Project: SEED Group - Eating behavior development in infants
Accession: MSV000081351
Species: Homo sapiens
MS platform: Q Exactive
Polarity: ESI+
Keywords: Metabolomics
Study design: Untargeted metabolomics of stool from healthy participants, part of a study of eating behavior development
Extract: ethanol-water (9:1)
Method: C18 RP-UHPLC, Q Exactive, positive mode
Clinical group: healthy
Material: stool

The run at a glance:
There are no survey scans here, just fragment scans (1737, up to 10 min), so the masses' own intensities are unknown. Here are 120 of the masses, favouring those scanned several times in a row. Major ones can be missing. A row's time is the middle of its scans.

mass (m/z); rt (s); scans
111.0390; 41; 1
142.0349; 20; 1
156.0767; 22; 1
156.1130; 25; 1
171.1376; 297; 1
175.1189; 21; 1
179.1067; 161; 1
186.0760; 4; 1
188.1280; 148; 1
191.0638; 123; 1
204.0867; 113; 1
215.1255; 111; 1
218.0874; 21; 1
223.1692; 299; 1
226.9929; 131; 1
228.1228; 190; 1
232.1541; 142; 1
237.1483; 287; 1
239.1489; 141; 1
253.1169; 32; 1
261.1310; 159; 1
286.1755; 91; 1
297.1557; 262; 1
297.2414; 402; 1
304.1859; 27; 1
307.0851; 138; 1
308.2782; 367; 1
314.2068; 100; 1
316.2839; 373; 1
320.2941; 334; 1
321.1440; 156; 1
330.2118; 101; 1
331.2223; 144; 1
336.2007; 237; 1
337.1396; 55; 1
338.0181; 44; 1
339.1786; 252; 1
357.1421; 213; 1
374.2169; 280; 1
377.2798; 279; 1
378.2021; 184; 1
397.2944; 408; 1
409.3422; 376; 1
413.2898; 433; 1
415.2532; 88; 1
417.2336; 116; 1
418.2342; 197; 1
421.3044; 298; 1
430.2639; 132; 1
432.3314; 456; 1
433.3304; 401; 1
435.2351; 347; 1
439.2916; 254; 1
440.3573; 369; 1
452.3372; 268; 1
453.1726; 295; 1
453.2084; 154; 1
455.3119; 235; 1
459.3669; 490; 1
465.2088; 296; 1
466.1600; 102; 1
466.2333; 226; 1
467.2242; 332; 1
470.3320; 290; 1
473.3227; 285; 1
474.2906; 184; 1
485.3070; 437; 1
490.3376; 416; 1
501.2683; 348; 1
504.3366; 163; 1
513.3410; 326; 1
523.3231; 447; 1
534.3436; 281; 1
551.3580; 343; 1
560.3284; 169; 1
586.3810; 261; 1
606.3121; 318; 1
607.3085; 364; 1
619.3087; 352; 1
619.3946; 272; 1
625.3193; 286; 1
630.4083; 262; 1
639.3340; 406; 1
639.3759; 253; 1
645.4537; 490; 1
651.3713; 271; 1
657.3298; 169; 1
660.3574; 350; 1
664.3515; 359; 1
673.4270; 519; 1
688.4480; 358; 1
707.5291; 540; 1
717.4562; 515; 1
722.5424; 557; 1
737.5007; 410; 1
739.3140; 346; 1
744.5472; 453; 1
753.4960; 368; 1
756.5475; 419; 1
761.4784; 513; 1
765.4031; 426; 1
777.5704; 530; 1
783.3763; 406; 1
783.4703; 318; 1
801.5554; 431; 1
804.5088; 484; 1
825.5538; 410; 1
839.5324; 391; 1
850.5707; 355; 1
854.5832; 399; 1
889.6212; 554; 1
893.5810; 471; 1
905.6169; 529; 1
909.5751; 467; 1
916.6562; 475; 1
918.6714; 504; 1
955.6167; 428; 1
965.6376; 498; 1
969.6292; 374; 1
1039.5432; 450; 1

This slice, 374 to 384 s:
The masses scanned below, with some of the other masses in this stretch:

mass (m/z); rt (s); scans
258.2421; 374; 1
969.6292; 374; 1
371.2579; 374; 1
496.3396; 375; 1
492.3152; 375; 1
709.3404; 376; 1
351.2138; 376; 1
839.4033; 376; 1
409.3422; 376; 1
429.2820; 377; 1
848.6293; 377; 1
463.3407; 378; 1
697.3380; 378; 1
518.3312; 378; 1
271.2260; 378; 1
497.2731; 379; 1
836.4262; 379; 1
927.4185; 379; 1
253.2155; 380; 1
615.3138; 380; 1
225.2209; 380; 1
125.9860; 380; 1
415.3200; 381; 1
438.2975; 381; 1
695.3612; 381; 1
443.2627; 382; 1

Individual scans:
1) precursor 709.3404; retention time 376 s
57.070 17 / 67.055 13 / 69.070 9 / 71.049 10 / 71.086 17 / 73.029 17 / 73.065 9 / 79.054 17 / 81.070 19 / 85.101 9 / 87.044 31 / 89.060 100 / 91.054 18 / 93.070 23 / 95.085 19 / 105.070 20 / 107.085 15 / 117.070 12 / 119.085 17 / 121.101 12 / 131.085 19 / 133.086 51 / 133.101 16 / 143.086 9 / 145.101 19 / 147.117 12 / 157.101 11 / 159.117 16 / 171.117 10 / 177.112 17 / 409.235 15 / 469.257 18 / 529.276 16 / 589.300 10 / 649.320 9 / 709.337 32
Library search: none. Ranked ion formulas (unconfirmed): C29H58O17P+ 0.22; C36H53O14+ 0.21; C34H54NaO14+ 0.09. Neutral losses: C6H12O6 to 529.276. By mass alone: 145.101 C11H13+, 105.070 C8H9+, 93.070 C7H9+, 89.060 C4H9O2+, 87.044 C4H7O2+. Commonly read as 89.060 (polyethylene glycol unit), though other structures fit.

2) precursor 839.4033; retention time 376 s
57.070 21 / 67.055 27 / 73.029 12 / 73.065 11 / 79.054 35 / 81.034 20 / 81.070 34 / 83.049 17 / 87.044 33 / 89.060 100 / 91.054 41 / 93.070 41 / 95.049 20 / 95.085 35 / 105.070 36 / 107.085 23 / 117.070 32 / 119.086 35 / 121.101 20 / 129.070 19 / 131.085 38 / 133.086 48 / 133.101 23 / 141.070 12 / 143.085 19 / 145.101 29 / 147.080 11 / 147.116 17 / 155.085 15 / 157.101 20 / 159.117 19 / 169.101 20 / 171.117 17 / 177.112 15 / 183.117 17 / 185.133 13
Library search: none. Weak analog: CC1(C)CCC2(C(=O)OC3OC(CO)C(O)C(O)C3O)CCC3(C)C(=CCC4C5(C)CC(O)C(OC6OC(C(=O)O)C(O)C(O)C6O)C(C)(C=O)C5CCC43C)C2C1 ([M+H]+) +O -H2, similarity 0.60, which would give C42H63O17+. Formula: undetermined. By mass alone: 131.085 C10H11+, 105.070 C8H9+, 93.070 C7H9+, 91.054 C7H7+, 89.060 C4H9O2+. Commonly read as 91.054 (benzyl or tropylium), 89.060 (polyethylene glycol unit), though other structures fit.

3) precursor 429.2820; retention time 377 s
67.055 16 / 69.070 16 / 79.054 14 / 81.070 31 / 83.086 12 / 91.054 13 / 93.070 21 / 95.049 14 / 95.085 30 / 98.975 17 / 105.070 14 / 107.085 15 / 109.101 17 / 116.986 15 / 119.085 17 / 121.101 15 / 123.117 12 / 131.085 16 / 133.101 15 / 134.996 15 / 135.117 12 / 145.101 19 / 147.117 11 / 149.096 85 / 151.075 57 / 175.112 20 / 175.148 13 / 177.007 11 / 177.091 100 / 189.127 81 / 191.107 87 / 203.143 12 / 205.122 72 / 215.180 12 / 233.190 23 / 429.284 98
Best ion formula, uncertain: C21H42NaO7+. Another ion of the same compound would help confirm this. (p = 0.69)

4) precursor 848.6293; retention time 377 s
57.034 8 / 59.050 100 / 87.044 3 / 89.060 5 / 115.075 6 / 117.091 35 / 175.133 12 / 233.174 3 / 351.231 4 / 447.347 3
Assigned ions: 175.133 C9H19O3+, 117.091 C6H13O2+, 59.050 C3H7O+, 57.034 C3H5O+. Likely CC(O)COC(C)COC(C)COC(C)COC(C)COC(C)COC(C)COC(C)COC(C)COC(C)COC(C)COC(C)COC(C)COC(C)CO (C42H86O15, [M+NH4]+). (p = 0.78). Likely class: Organooxygen compounds.
Chance of each structure for C42H86O15 [M+NH4]+:
CC(O)COC(C)COC(C)COC(C)COC(C)COC(C)COC(C)COC(C)COC(C)COC(C)COC(C)COC(C)COC(C)COC(C)CO 78%
something else 22%

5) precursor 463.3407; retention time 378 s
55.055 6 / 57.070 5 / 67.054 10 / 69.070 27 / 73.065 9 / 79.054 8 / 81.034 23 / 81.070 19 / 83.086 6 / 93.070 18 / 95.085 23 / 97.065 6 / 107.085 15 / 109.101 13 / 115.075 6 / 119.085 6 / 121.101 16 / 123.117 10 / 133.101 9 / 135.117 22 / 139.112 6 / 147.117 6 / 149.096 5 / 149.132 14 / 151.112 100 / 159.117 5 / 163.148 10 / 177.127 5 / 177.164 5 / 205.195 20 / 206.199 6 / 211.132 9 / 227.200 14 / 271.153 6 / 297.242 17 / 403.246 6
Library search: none. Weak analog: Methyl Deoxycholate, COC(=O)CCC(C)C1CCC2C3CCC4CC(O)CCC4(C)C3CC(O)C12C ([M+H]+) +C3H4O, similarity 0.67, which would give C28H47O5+. Ranked ion formulas (unconfirmed): C28H47O5+ 0.88. Assuming C28H47O5+: fragments: 151.112 C10H15O+, 95.085 C7H11+, 69.070 C5H9+.

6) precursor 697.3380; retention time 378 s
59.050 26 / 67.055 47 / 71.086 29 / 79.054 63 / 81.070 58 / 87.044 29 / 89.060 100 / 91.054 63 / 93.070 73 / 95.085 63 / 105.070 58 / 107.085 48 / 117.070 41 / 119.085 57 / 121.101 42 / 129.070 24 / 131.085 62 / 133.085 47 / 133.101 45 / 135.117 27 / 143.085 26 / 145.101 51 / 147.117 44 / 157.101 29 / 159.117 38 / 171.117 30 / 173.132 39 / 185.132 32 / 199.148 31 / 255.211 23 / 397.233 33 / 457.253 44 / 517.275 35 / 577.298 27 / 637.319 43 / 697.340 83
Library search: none. Ranked ion formulas (unconfirmed): C30H53N2O16+ 0.33; C42H49O9+ 0.17. Neutral losses: C2H4O2 to 637.319, C6H12O6 to 517.275. By mass alone: 95.085 C7H11+, 93.070 C7H9+, 91.054 C7H7+, 89.060 C4H9O2+, 79.054 C6H7+. Commonly read as 91.054 (benzyl or tropylium), 89.060 (polyethylene glycol unit), though other structures fit.

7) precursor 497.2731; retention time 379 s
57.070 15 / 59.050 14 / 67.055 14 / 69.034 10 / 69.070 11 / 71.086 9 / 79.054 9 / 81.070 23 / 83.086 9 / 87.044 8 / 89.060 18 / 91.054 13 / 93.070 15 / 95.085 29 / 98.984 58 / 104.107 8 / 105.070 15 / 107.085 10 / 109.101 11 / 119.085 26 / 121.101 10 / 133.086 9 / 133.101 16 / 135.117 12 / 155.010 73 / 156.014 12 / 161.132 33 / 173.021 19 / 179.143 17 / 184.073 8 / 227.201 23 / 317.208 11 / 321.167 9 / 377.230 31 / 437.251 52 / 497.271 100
Ion C24H42NaO9+, likely [M+Na]+ of C24H42O9; structure open. This scan alone may not settle the call. (p = 0.72)

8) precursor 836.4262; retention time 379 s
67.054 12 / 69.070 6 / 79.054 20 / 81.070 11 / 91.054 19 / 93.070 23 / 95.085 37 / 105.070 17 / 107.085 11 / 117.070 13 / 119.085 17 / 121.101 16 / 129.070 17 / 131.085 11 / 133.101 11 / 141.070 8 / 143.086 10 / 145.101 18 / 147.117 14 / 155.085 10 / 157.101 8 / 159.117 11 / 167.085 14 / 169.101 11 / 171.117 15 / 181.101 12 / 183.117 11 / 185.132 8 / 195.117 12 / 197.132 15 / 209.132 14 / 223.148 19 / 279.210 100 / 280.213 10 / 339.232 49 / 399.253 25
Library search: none. Formula: undetermined. By mass alone: 145.101 C11H13+, 95.085 C7H11+, 93.070 C7H9+, 91.054 C7H7+, 79.054 C6H7+. Commonly read as 91.054 (benzyl or tropylium), though other structures fit.

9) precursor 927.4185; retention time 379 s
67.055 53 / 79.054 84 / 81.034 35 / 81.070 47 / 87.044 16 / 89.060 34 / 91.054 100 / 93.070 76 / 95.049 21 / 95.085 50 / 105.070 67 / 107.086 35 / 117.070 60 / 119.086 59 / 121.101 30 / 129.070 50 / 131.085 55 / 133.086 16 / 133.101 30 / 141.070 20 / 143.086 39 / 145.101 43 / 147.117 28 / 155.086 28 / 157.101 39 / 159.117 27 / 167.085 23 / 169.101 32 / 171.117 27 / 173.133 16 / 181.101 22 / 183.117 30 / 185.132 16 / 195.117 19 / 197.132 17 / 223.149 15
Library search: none. Formula: undetermined. By mass alone: 117.070 C9H9+, 105.070 C8H9+, 93.070 C7H9+, 91.054 C7H7+, 79.054 C6H7+. Commonly read as 91.054 (benzyl or tropylium), though other structures fit.

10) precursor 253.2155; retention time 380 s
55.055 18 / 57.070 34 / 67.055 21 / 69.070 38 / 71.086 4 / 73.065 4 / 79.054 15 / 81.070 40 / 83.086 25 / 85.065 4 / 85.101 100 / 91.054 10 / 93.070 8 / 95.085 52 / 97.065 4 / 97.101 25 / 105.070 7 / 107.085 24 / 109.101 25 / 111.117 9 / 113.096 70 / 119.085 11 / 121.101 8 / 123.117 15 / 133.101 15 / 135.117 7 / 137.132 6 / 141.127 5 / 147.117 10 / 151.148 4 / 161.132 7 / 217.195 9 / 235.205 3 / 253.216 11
Fragment formulas: 113.096 C7H13O+, 85.101 C6H13+. [M+H-H2O]+ of C16H30O3; best candidate, uncertain: 10-keto palmitic acid, CCCCCCC(=O)CCCCCCCCC(=O)O. (p = 0.58). Likely class: Fatty Acyls.
Chance of each structure for C16H30O3 [M+H-H2O]+:
10-keto palmitic acid, CCCCCCC(=O)CCCCCCCCC(=O)O 58%
something else 42%

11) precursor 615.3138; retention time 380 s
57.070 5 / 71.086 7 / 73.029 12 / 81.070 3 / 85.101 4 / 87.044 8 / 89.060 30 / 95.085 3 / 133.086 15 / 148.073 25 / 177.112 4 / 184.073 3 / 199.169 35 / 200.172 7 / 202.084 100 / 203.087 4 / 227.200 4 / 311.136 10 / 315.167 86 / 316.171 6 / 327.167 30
Assigned product ions: 202.084 C10H13NNaO2+, 199.169 C12H23O2+, 148.073 C7H11NNaO+. Best ion formula, uncertain: C33H44N4NaO6+. (p = 0.71).
Chance of each structure for C33H44N4O6 [M+Na]+:
CCC1=C(C)C(Cc2[nH]c(Cc3[nH]c(CC4NC(=O)C(C)C4CC)c(C)c3CCC(=O)O)c(CCC(=O)O)c2C)=NC1=O 12%
something else 88%

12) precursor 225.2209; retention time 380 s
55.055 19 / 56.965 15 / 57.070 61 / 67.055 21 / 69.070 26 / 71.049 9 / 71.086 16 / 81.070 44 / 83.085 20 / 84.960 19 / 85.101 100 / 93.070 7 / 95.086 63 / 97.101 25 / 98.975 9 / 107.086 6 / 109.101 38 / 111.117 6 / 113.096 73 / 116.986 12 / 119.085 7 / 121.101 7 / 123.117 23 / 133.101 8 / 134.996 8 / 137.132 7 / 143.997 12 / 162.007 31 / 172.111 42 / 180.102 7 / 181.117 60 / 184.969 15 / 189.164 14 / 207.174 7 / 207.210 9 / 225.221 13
Assigned ions: 113.096 C7H13O+, 109.101 C8H13+, 95.086 C7H11+, 85.101 C6H13+, 81.070 C6H9+, 57.070 C4H9+. Ion formula C15H29O+; adduct and structure open. (p = 0.99)

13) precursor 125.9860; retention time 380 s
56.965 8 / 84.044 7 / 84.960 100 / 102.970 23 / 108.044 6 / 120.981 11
Reads as calcium adduct ion (CaC3H4NO2+). (p = 0.65)

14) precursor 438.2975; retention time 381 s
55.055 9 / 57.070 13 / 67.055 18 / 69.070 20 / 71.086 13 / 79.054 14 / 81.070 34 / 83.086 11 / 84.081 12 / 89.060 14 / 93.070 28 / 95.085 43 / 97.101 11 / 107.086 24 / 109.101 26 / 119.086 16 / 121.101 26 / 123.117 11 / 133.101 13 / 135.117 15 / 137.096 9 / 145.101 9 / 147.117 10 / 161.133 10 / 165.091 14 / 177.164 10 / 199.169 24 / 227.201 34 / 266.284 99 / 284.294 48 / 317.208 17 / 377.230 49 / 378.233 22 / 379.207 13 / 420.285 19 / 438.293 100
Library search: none. Ranked ion formulas (unconfirmed): C23H40N3O5+ 0.09. By mass alone: 121.101 C9H13+, 109.101 C8H13+, 95.085 C7H11+, 93.070 C7H9+, 81.070 C6H9+.

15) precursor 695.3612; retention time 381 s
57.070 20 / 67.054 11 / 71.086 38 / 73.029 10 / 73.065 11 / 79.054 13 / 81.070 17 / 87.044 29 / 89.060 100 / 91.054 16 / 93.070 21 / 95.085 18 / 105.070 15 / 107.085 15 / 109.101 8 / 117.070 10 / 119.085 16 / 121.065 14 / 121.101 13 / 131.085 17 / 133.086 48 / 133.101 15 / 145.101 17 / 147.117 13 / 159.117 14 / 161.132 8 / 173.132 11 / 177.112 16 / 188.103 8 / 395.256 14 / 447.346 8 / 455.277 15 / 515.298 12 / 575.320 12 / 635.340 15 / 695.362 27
Best ion formula, uncertain: C34H56NaO13+. Another ion of the same compound would help confirm this. (p = 0.72)

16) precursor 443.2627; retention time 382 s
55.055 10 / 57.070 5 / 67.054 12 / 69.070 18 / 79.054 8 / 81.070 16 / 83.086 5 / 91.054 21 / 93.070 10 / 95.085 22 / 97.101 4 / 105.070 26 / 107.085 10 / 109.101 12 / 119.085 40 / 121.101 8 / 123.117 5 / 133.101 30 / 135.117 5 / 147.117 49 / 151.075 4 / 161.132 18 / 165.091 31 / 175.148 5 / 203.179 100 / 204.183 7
Fragments: 203.179 C15H23+, 147.117 C11H15+. Ion C23H39O8+, likely [M+H]+ of C23H38O8; structure open. (p = 0.78).
Chance of each structure for C23H38O8 [M+H]+:
Cochliobolin E, CC(=O)OCC1C2C(COC3OC(CO)C(O)C(O)C3O)=C(C)C1(C)CCC2C(C)C 20%
something else 80%

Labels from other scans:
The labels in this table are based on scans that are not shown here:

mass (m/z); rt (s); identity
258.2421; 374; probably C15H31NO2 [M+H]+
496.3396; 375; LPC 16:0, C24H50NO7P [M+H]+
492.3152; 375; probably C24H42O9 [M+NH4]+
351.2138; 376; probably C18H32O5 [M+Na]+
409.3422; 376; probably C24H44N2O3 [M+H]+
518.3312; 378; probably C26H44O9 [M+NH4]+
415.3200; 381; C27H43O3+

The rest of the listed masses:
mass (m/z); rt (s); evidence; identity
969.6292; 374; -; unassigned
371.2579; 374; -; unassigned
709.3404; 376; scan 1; unassigned
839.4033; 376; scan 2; unassigned
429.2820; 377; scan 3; tentatively C21H42NaO7+
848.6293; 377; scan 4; likely CC(O)COC(C)COC(C)COC(C)COC(C)COC(C)COC(C)COC(C)COC(C)COC(C)COC(C)COC(C)COC(C)COC(C)CO, C42H86O15 [M+NH4]+, usually a lab contaminant
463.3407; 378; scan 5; unassigned
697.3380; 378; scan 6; unassigned
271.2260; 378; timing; probably [M+H]+ of the molecule that gives 253.2155 (tentatively 10-keto palmitic acid)
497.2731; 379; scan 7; probably C24H42O9 [M+Na]+
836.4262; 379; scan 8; unassigned
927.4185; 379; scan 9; unassigned
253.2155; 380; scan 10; tentatively 10-keto palmitic acid, C16H30O3 [M+H-H2O]+
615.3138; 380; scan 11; tentatively C33H44N4NaO6+
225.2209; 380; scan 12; C15H29O+
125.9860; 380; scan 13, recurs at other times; probably a calcium adduct ion (perhaps background, or a peak's tail)
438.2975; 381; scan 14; unassigned
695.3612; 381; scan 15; tentatively C34H56NaO13+
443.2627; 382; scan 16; probably C23H38O8 [M+H]+

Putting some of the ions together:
- At 380 s, 2 masses probably come from one molecule, tentatively 10-keto palmitic acid (C16H30O3): 253.2155 [M+H-H2O]+ and 271.2260 [M+H]+.